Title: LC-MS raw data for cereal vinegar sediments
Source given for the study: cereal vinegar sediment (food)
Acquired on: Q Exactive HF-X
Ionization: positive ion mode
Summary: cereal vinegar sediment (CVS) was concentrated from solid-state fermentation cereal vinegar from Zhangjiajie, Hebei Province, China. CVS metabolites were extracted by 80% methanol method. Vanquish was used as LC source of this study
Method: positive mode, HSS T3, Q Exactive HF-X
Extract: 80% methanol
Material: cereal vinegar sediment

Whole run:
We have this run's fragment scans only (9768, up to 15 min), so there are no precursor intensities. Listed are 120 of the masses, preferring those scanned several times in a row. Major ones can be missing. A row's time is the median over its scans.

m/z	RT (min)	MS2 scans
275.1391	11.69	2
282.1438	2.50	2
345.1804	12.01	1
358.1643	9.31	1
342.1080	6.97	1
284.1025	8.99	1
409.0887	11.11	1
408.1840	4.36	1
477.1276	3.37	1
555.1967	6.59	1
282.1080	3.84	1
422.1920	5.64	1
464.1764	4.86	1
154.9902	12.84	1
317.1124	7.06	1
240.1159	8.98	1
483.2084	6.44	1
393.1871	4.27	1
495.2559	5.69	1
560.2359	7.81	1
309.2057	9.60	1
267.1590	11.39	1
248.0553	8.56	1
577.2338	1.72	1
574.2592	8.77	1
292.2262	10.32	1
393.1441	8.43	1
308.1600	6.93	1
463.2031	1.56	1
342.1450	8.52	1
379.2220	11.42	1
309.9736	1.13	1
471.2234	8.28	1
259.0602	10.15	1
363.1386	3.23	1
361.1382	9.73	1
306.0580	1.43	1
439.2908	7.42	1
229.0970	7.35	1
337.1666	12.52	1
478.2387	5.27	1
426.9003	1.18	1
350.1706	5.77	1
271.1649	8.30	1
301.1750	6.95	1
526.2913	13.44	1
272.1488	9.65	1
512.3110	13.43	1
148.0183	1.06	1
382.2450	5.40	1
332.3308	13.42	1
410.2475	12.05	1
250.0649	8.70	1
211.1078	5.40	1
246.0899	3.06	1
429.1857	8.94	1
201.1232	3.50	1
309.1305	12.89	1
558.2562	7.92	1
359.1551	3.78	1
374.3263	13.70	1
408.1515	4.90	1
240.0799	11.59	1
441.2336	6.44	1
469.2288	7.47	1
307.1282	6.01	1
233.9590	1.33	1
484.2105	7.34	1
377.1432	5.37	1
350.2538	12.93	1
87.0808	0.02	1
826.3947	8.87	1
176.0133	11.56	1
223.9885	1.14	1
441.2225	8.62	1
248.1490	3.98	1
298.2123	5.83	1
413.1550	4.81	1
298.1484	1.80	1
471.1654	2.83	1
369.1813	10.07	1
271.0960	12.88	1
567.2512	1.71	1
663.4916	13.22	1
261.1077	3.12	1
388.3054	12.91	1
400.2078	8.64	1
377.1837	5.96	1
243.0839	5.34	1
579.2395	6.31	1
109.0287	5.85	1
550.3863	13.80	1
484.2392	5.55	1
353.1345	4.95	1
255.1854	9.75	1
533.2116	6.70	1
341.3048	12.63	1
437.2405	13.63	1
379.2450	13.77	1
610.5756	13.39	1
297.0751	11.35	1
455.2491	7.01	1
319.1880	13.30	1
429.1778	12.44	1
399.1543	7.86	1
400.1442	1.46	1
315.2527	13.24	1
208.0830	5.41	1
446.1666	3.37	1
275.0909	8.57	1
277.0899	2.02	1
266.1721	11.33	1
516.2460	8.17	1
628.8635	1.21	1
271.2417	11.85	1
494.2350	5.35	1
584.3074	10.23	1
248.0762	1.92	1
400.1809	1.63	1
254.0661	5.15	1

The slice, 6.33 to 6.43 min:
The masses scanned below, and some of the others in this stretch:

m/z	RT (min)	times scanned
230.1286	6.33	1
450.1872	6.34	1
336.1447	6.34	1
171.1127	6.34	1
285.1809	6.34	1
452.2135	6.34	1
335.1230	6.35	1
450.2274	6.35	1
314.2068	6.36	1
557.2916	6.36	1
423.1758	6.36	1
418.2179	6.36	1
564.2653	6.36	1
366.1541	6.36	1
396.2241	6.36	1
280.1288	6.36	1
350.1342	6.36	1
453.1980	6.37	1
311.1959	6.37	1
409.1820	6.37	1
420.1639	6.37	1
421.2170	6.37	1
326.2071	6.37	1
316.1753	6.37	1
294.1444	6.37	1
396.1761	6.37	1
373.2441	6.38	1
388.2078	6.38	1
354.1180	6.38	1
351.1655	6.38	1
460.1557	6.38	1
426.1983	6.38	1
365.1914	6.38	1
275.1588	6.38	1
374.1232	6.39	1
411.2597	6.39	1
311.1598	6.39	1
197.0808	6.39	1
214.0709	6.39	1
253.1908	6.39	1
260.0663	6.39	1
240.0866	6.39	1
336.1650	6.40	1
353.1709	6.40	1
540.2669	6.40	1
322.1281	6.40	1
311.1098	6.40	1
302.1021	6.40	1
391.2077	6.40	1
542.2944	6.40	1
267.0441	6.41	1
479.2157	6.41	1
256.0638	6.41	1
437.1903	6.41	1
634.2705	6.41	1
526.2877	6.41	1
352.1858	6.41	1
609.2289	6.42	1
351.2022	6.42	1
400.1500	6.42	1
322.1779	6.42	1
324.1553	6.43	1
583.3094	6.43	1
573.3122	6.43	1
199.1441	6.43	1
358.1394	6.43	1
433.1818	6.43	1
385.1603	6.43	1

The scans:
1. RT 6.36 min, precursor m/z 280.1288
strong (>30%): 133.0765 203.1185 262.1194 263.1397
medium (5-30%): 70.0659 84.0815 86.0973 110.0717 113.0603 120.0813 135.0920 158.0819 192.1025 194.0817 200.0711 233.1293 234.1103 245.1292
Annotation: Precursor loses H2O to 262.1194. Fragments with one fitting formula: 158.0819 C7H12NO3+, 135.0920 C8H11N2+, 133.0765 C8H9N2+, 120.0813 C8H10N+, 113.0603 C6H9O2+, 110.0717 C5H8N3+, 86.0973 C5H12N+, 84.0815 C5H10N+, 70.0659 C4H8N+. Often a marker: 70.0659 (proline immonium); isomers are possible.

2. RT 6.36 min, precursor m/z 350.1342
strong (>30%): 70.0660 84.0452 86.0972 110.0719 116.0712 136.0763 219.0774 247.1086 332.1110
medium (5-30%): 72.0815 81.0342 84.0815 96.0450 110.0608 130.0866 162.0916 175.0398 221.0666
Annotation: Best ion formula, uncertain: C16H20N3O6+.
Peak formulas, by exact mass: 70.0660 = C4H8N+ | 72.0815 = C4H10N+ | 81.0342 = C5H5O+ | 84.0452 = C4H6NO+ | 84.0815 = C5H10N+ | 86.0972 = C5H12N+ | 96.0450 = C5H6NO+ | 110.0608 = C6H8NO+ | 110.0719 = C5H8N3+ | 116.0712 = C5H10NO2+ | 130.0866 = C6H12NO2+ | 136.0763 = C8H10NO+ | 162.0916 = C10H12NO+ | 175.0398 = C10H7O3+ | 219.0774 = C11H11N2O3+ | 247.1086 = C13H15N2O3+

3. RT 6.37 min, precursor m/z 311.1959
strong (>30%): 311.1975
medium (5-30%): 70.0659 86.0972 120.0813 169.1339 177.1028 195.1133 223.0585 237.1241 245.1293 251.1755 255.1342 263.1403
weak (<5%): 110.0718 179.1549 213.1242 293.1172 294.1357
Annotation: Best ion formula, uncertain: C16H27N2O4+. The call may need more than this one scan.
Peak formulas, by exact mass: 70.0659 = C4H8N+ | 86.0972 = C5H12N+ | 120.0813 = C8H10N+ | 169.1339 = C9H17N2O+ | 177.1028 = C10H13N2O+ | 179.1549 = C11H19N2+ | 195.1133 = C10H15N2O2+ | 213.1242 = C10H17N2O3+ loss of C6H10O | 237.1241 = C12H17N2O3+ loss of C4H10O | 245.1293 = C14H17N2O2+ | 251.1755 = C14H23N2O2+ loss of C2H4O2 | 255.1342 = C12H19N2O4+ loss of C4H8 | 263.1403 = C14H19N2O3+ | 311.1975 = C16H27N2O4+ (precursor)

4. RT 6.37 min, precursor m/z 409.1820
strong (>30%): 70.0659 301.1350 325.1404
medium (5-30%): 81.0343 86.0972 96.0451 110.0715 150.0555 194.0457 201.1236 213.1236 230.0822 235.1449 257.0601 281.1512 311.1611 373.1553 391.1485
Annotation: Fragments with one fitting formula: 110.0715 C5H8N3+, 96.0451 C5H6NO+, 86.0972 C5H12N+, 81.0343 C5H5O+, 70.0659 C4H8N+. Often a marker: 86.0972 (leucine or isoleucine immonium), 70.0659 (proline immonium); isomers are possible.

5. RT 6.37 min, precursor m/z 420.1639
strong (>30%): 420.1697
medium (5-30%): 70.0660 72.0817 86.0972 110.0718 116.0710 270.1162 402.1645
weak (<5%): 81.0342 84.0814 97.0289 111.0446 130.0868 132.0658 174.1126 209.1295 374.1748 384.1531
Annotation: Fragments with one fitting formula: 132.0658 C5H10NO3+, 130.0868 C6H12NO2+, 116.0710 C5H10NO2+, 111.0446 C6H7O2+, 110.0718 C5H8N3+, 97.0289 C5H5O2+, 86.0972 C5H12N+, 84.0814 C5H10N+, 81.0342 C5H5O+. Often a marker: 110.0718 (histidine immonium), 86.0972 (leucine or isoleucine immonium), 84.0814 (lysine or pipecolate immonium); isomers are possible.

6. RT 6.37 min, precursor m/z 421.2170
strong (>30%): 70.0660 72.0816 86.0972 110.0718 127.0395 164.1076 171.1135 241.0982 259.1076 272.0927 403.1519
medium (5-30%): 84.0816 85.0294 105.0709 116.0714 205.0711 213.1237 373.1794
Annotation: Fragments with one fitting formula: 171.1135 C8H15N2O2+, 164.1076 C10H14NO+, 127.0395 C6H7O3+, 116.0714 C5H10NO2+, 110.0718 C5H8N3+, 86.0972 C5H12N+, 84.0816 C5H10N+, 72.0816 C4H10N+. Often a marker: 110.0718 (histidine immonium), 86.0972 (leucine or isoleucine immonium), 84.0816 (lysine or pipecolate immonium); isomers are possible.

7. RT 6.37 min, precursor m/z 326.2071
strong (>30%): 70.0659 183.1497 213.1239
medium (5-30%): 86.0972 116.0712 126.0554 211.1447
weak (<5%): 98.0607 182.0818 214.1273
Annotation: Tentatively Ile-Pro-Pro, CCC(C)C(N)C(=O)N1CCCC1C(=O)N1CCCC1C(=O)O or a related isomer (C16H27N3O4, [M+H]+).
Peak formulas, by exact mass: 70.0659 = C4H8N+ | 86.0972 = C5H12N+ | 98.0607 = C5H8NO+ | 116.0712 = C5H10NO2+ | 126.0554 = C6H8NO2+ | 182.0818 = C9H12NO3+ | 183.1497 = C10H19N2O+ | 211.1447 = C11H19N2O2+ | 213.1239 = C10H17N2O3+

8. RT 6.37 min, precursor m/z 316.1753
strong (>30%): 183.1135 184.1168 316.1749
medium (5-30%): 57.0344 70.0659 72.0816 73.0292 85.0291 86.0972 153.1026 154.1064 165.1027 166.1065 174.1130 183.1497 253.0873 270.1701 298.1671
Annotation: Best ion formula, uncertain: C15H26NO6+.

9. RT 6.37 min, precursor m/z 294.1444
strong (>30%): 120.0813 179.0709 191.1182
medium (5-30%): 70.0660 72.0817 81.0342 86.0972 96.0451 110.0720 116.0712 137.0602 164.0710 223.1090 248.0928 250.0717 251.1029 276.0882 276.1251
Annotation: Ranked ion formulas (unconfirmed): C14H20N3O4+ 0.87. Top candidate: [M+H]+ of C14H19N3O4. Under C14H20N3O4+: fragment formulas: 251.1029 C12H15N2O4+, 248.0928 C13H14NO4+, 223.1090 C11H15N2O3+, 191.1182 C11H15N2O+, 179.0709 C10H11O3+, 164.0710 C9H10NO2+, 137.0602 C8H9O2+, 120.0813 C8H10N+, 116.0712 C5H10NO2+, 110.0720 C5H8N3+, 96.0451 C5H6NO+, 86.0972 C5H12N+, 81.0342 C5H5O+, 72.0817 C4H10N+, 70.0660 C4H8N+.

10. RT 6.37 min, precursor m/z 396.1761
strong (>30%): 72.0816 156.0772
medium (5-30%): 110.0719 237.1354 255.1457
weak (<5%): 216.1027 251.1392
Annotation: Best ion formula, uncertain: C18H26N3O7+. A better scan would help confirm this.
Peak formulas, by exact mass: 72.0816 = C4H10N+ | 110.0719 = C5H8N3+ | 156.0772 = C6H10N3O2+ | 216.1027 = C13H14NO2+ | 251.1392 = C13H19N2O3+

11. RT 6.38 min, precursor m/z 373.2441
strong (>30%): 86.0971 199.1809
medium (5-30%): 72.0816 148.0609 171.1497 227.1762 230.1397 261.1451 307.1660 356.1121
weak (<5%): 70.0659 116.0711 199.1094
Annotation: Ion C17H33N4O5+, likely [M+H]+ of C17H32N4O5; structure open. A better scan would help confirm this.
Peak formulas, by exact mass: 70.0659 = C4H8N+ | 72.0816 = C4H10N+ | 86.0971 = C5H12N+ | 116.0711 = C5H10NO2+ | 148.0609 = C5H10NO4+ | 171.1497 = C9H19N2O+ | 199.1094 = C9H15N2O3+ | 199.1809 = C11H23N2O+ | 227.1762 = C12H23N2O2+ | 230.1397 = C11H20NO4+ | 261.1451 = C11H21N2O5+
Ranked candidates for C17H32N4O5 [M+H]+: Ile-Ile-Gln, CCC(C)C(N)C(=O)NC(C(=O)NC(CCC(N)=O)C(=O)O)C(C)CC, p=6% | Leu-Ile-Gln, CCC(C)C(NC(=O)C(N)CC(C)C)C(=O)NC(CCC(N)=O)C(=O)O, p=4% | Leu-Leu-Gln, CC(C)CC(N)C(=O)NC(CC(C)C)C(=O)NC(CCC(N)=O)C(=O)O, p=3% | other, p=87%

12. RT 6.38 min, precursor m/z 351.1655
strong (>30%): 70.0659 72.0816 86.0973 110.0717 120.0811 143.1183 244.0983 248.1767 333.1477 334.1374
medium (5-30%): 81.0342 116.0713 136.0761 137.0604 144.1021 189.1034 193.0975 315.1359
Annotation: Fragments with one fitting formula: 144.1021 C7H14NO2+, 143.1183 C7H15N2O+, 137.0604 C8H9O2+, 136.0761 C8H10NO+, 120.0811 C8H10N+, 116.0713 C5H10NO2+, 110.0717 C5H8N3+, 86.0973 C5H12N+, 81.0342 C5H5O+, 72.0816 C4H10N+, 70.0659 C4H8N+. Often a marker: 136.0761 (tyrosine immonium), 120.0811 (phenylalanine immonium), 110.0717 (histidine immonium); isomers are possible.

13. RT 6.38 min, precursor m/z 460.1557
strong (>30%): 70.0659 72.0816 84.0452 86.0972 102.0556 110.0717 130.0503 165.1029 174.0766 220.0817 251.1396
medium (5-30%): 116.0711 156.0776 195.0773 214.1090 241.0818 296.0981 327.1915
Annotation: Fragments with one fitting formula: 165.1029 C9H13N2O+, 156.0776 C6H10N3O2+, 130.0503 C5H8NO3+, 116.0711 C5H10NO2+, 110.0717 C5H8N3+, 102.0556 C4H8NO2+, 86.0972 C5H12N+, 84.0452 C4H6NO+, 72.0816 C4H10N+, 70.0659 C4H8N+. Often a marker: 110.0717 (histidine immonium), 86.0972 (leucine or isoleucine immonium), 84.0452 (glutamate or glutamine fragment); isomers are possible.

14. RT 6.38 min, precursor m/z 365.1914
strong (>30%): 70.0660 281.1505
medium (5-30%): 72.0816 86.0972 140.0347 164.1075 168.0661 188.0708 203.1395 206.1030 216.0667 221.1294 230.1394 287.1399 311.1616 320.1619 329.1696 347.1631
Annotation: Best ion formula, uncertain: C15H29N2O8+. The call may need more than this one scan.
Peak formulas, by exact mass: 70.0660 = C4H8N+ | 72.0816 = C4H10N+ | 86.0972 = C5H12N+ | 140.0347 = C6H6NO3+ | 164.1075 = C10H14NO+ | 168.0661 = C8H10NO3+ | 188.0708 = C11H10NO2+ | 203.1395 = C9H19N2O3+ | 206.1030 = C8H16NO5+ | 221.1294 = C12H17N2O2+ | 230.1394 = C11H20NO4+ | 281.1505 = C14H21N2O4+ | 311.1616 = C15H23N2O5+ loss of 3 H2O

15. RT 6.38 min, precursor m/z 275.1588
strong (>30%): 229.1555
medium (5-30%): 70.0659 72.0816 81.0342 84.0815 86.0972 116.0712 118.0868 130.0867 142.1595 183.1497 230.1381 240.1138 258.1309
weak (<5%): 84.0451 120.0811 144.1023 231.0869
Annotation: Ion C12H23N2O5+, likely [M+H]+ of C12H22N2O5; structure open.
Peak formulas, by exact mass: 70.0659 = C4H8N+ | 72.0816 = C4H10N+ | 81.0342 = C5H5O+ | 84.0451 = C4H6NO+ | 84.0815 = C5H10N+ | 86.0972 = C5H12N+ | 116.0712 = C5H10NO2+ | 118.0868 = C5H12NO2+ | 120.0811 = C8H10N+ | 130.0867 = C6H12NO2+ | 142.1595 = C9H20N+ | 144.1023 = C7H14NO2+ | 183.1497 = C10H19N2O+ loss of C2H4O4 | 229.1555 = C11H21N2O3+ loss of CH2O2

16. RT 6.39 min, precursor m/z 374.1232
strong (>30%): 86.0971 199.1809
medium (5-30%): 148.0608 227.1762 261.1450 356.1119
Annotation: Fragments with one fitting formula: 148.0608 C5H10NO4+, 86.0971 C5H12N+. Often a marker: 86.0971 (leucine or isoleucine immonium); isomers are possible.

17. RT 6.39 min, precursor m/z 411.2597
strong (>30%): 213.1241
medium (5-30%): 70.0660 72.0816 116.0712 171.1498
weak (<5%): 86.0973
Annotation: [M+H]+ of C20H34N4O5; probably CC(C)C(N)C(=O)NC(C(=O)N1CCCC1C(=O)N1CCCC1C(=O)O)C(C)C or a near isomer. Class: Polypeptides.
Peak formulas, by exact mass: 70.0660 = C4H8N+ | 72.0816 = C4H10N+ | 86.0973 = C5H12N+ | 116.0712 = C5H10NO2+ | 171.1498 = C9H19N2O+ | 213.1241 = C10H17N2O3+

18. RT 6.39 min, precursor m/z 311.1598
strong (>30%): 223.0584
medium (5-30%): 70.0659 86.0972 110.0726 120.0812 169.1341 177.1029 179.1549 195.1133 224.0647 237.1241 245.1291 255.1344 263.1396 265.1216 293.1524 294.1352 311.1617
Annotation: Best ion formula, uncertain: C15H23N2O5+. Another ion of the same compound would help confirm this.
Peak formulas, by exact mass: 70.0659 = C4H8N+ | 86.0972 = C5H12N+ | 120.0812 = C8H10N+ | 169.1341 = C9H17N2O+ | 177.1029 = C10H13N2O+ | 179.1549 = C11H19N2+ | 195.1133 = C10H15N2O2+ | 237.1241 = C12H17N2O3+ loss of C3H6O2 | 245.1291 = C14H17N2O2+ | 255.1344 = C12H19N2O4+ loss of C3H4O | 263.1396 = C14H19N2O3+ loss of CH4O2 | 294.1352 = C15H20NO5+ loss of NH3 | 311.1617 = C15H23N2O5+ (precursor)

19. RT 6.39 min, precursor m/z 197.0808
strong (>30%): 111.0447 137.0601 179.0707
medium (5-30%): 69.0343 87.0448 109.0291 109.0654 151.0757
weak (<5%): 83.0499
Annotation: Ion C10H13O4+, likely [M+H]+ of C10H12O4; structure open.
Peak formulas, by exact mass: 69.0343 = C4H5O+ | 83.0499 = C5H7O+ | 87.0448 = C4H7O2+ | 109.0291 = C6H5O2+ loss of C4H8O2 | 109.0654 = C7H9O+ loss of C3H4O3 | 111.0447 = C6H7O2+ loss of C4H6O2 | 137.0601 = C8H9O2+ loss of C2H4O2 | 151.0757 = C9H11O2+ loss of CH2O2 | 179.0707 = C10H11O3+ loss of H2O

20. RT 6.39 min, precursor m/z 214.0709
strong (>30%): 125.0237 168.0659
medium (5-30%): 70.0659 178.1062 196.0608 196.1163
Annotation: Ion C9H12NO5+, likely [M+H]+ of C9H11NO5; structure open.
Peak formulas, by exact mass: 70.0659 = C4H8N+ | 125.0237 = C6H5O3+ loss of C3H7NO2 | 168.0659 = C8H10NO3+ loss of CH2O2 | 196.0608 = C9H10NO4+ loss of H2O
Ranked candidates for C9H11NO5 [M+H]+: CC(NC(=O)c1ccc(CO)o1)C(=O)O (in silico), p=11% | other, p=89%

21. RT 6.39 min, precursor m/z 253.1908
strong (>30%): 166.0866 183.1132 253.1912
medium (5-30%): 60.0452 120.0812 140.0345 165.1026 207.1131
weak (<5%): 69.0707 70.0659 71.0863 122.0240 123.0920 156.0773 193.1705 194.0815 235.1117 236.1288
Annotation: Best ion formula, uncertain: C14H25N2O2+.
Peak formulas, by exact mass: 60.0452 = C2H6NO+ | 69.0707 = C5H9+ | 70.0659 = C4H8N+ | 71.0863 = C5H11+ | 120.0812 = C8H10N+ | 122.0240 = C6H4NO2+ | 123.0920 = C7H11N2+ | 165.1026 = C9H13N2O+ loss of C5H12O | 166.0866 = C9H12NO2+ loss of C5H13N | 183.1132 = C9H15N2O2+ loss of C5H10 | 193.1705 = C12H21N2+ loss of C2H4O2 | 253.1912 = C14H25N2O2+ (precursor)

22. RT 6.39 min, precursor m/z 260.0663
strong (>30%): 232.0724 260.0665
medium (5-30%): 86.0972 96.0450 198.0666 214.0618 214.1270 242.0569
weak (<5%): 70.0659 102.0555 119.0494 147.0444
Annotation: Ion C12H10N3O4+, likely [M+H]+ of C12H9N3O4; structure open.
Peak formulas, by exact mass: 96.0450 = C5H6NO+ | 119.0494 = C8H7O+ | 147.0444 = C9H7O2+ | 198.0666 = C11H8N3O+ loss of CH2O3 | 214.0618 = C11H8N3O2+ loss of CH2O2 | 232.0724 = C11H10N3O3+ loss of CO | 242.0569 = C12H8N3O3+ loss of H2O | 260.0665 = C12H10N3O4+ (precursor)

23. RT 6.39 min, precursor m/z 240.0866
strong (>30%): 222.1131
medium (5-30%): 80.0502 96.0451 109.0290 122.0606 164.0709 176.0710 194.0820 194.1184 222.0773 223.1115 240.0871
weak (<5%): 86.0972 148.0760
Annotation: Best ion formula, uncertain: C11H14NO5+. Much of the strong signal is not assigned to this ion.

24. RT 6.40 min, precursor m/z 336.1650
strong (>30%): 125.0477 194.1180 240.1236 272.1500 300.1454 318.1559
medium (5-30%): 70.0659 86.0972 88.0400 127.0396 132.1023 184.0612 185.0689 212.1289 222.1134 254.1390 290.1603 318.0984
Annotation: Ion C14H26NO8+, likely [M+H]+ of C14H25NO8; structure open.
Peak formulas, by exact mass: 70.0659 = C4H8N+ | 86.0972 = C5H12N+ | 88.0400 = C3H6NO2+ | 125.0477 = C6H7NO2+• | 127.0396 = C6H7O3+ | 132.1023 = C6H14NO2+ | 184.0612 = C8H10NO4+ | 185.0689 = C8H11NO4+• | 194.1180 = C11H16NO2+ | 212.1289 = C11H18NO3+ | 222.1134 = C12H16NO3+ | 240.1236 = C12H18NO4+ | 254.1390 = C13H20NO4+ | 272.1500 = C13H22NO5+ loss of CH2O2 + H2O | 290.1603 = C13H24NO6+ loss of CH2O2 | 300.1454 = C14H22NO6+ loss of 2 H2O | 318.1559 = C14H24NO7+ loss of H2O

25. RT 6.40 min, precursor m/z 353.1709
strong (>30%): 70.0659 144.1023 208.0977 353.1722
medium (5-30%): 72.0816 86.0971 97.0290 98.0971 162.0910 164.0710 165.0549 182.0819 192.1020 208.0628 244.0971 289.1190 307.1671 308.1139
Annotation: Ion C17H25N2O6+, likely [M+H]+ of C17H24N2O6; structure open.
Peak formulas, by exact mass: 70.0659 = C4H8N+ | 72.0816 = C4H10N+ | 86.0971 = C5H12N+ | 97.0290 = C5H5O2+ | 98.0971 = C6H12N+ | 144.1023 = C7H14NO2+ | 164.0710 = C9H10NO2+ | 165.0549 = C9H9O3+ | 182.0819 = C9H12NO3+ | 192.1020 = C11H14NO2+ | 208.0977 = C11H14NO3+ | 244.0971 = C14H14NO3+ | 289.1190 = C15H17N2O4+ | 307.1671 = C16H23N2O4+ loss of CH2O2 | 308.1139 = C15H18NO6+ loss of C2H7N | 353.1722 = C17H25N2O6+ (precursor)

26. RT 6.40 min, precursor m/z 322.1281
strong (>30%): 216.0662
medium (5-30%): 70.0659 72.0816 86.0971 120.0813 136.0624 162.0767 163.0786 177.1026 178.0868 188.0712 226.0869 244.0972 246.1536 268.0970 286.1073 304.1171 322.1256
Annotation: Composition C16H20NO6+; not identified further.
Peak formulas, by exact mass: 70.0659 = C4H8N+ | 72.0816 = C4H10N+ | 86.0971 = C5H12N+ | 120.0813 = C8H10N+ | 162.0767 = C6H12NO4+ | 178.0868 = C10H12NO2+ | 188.0712 = C11H10NO2+ | 216.0662 = C12H10NO3+ | 226.0869 = C14H12NO2+ | 244.0972 = C14H14NO3+ loss of C2H6O3 | 268.0970 = C16H14NO3+ loss of 3 H2O

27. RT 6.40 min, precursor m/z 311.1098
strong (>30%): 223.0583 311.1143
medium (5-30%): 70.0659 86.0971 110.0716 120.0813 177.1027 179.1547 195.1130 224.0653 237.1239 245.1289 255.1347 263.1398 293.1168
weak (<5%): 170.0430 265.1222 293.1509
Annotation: Fragments with one fitting formula: 110.0716 C5H8N3+, 86.0971 C5H12N+, 70.0659 C4H8N+.

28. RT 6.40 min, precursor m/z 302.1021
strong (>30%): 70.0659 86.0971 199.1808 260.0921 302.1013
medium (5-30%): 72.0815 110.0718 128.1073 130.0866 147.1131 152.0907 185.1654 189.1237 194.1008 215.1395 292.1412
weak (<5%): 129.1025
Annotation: Best ion formula, uncertain: C16H16NO5+. A better scan would help confirm this.

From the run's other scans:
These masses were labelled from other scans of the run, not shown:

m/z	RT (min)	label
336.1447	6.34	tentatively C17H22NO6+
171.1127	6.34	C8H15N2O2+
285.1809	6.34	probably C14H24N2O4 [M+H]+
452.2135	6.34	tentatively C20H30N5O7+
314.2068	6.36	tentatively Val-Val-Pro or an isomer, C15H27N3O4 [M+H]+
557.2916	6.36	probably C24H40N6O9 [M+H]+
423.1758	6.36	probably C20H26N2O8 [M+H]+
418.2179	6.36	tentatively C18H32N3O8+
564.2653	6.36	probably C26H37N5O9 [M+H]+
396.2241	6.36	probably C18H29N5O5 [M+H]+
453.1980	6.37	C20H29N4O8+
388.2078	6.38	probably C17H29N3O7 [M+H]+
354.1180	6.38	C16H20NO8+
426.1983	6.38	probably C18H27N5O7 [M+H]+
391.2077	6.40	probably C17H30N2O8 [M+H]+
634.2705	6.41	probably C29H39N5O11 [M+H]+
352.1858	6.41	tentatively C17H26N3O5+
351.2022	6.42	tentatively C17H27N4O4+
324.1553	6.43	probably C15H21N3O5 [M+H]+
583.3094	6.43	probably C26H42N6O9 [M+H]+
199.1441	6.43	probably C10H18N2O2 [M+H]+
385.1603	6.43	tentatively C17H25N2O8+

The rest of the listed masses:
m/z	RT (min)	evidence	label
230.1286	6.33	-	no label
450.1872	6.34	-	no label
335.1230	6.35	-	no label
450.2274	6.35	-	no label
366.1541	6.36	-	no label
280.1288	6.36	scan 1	no label
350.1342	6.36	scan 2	tentatively C16H20N3O6+
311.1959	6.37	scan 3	tentatively C16H27N2O4+
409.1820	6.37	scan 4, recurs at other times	no label (perhaps background, or a peak's tail)
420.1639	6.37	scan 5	no label
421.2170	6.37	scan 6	no label
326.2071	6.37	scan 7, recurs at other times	tentatively Ile-Pro-Pro or an isomer, C16H27N3O4 [M+H]+ (perhaps background, or a peak's tail)
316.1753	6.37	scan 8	tentatively C15H26NO6+
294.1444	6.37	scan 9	no label
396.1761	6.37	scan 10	tentatively C18H26N3O7+
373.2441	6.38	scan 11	probably C17H32N4O5 [M+H]+
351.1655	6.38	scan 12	no label
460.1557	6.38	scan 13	no label
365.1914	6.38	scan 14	tentatively C15H29N2O8+
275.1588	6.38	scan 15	probably C12H22N2O5 [M+H]+
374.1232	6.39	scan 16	no label
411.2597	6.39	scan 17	likely CC(C)C(N)C(=O)NC(C(=O)N1CCCC1C(=O)N1CCCC1C(=O)O)C(C)C or an isomer, C20H34N4O5 [M+H]+
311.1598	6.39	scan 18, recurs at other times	tentatively C15H23N2O5+ (perhaps background, or a peak's tail)
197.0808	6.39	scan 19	probably C10H12O4 [M+H]+
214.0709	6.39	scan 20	probably C9H11NO5 [M+H]+
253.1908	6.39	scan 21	tentatively C14H25N2O2+
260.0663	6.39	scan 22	probably C12H9N3O4 [M+H]+
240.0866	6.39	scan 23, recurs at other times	tentatively C11H14NO5+ (the spectrum may be mixed) (perhaps background, or a peak's tail)
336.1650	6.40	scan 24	probably C14H25NO8 [M+H]+
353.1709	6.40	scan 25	probably C17H24N2O6 [M+H]+
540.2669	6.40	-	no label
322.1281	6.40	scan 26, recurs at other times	C16H20NO6+ (perhaps background, or a peak's tail)
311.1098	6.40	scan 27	no label
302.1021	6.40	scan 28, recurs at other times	tentatively C16H16NO5+ (perhaps background, or a peak's tail)
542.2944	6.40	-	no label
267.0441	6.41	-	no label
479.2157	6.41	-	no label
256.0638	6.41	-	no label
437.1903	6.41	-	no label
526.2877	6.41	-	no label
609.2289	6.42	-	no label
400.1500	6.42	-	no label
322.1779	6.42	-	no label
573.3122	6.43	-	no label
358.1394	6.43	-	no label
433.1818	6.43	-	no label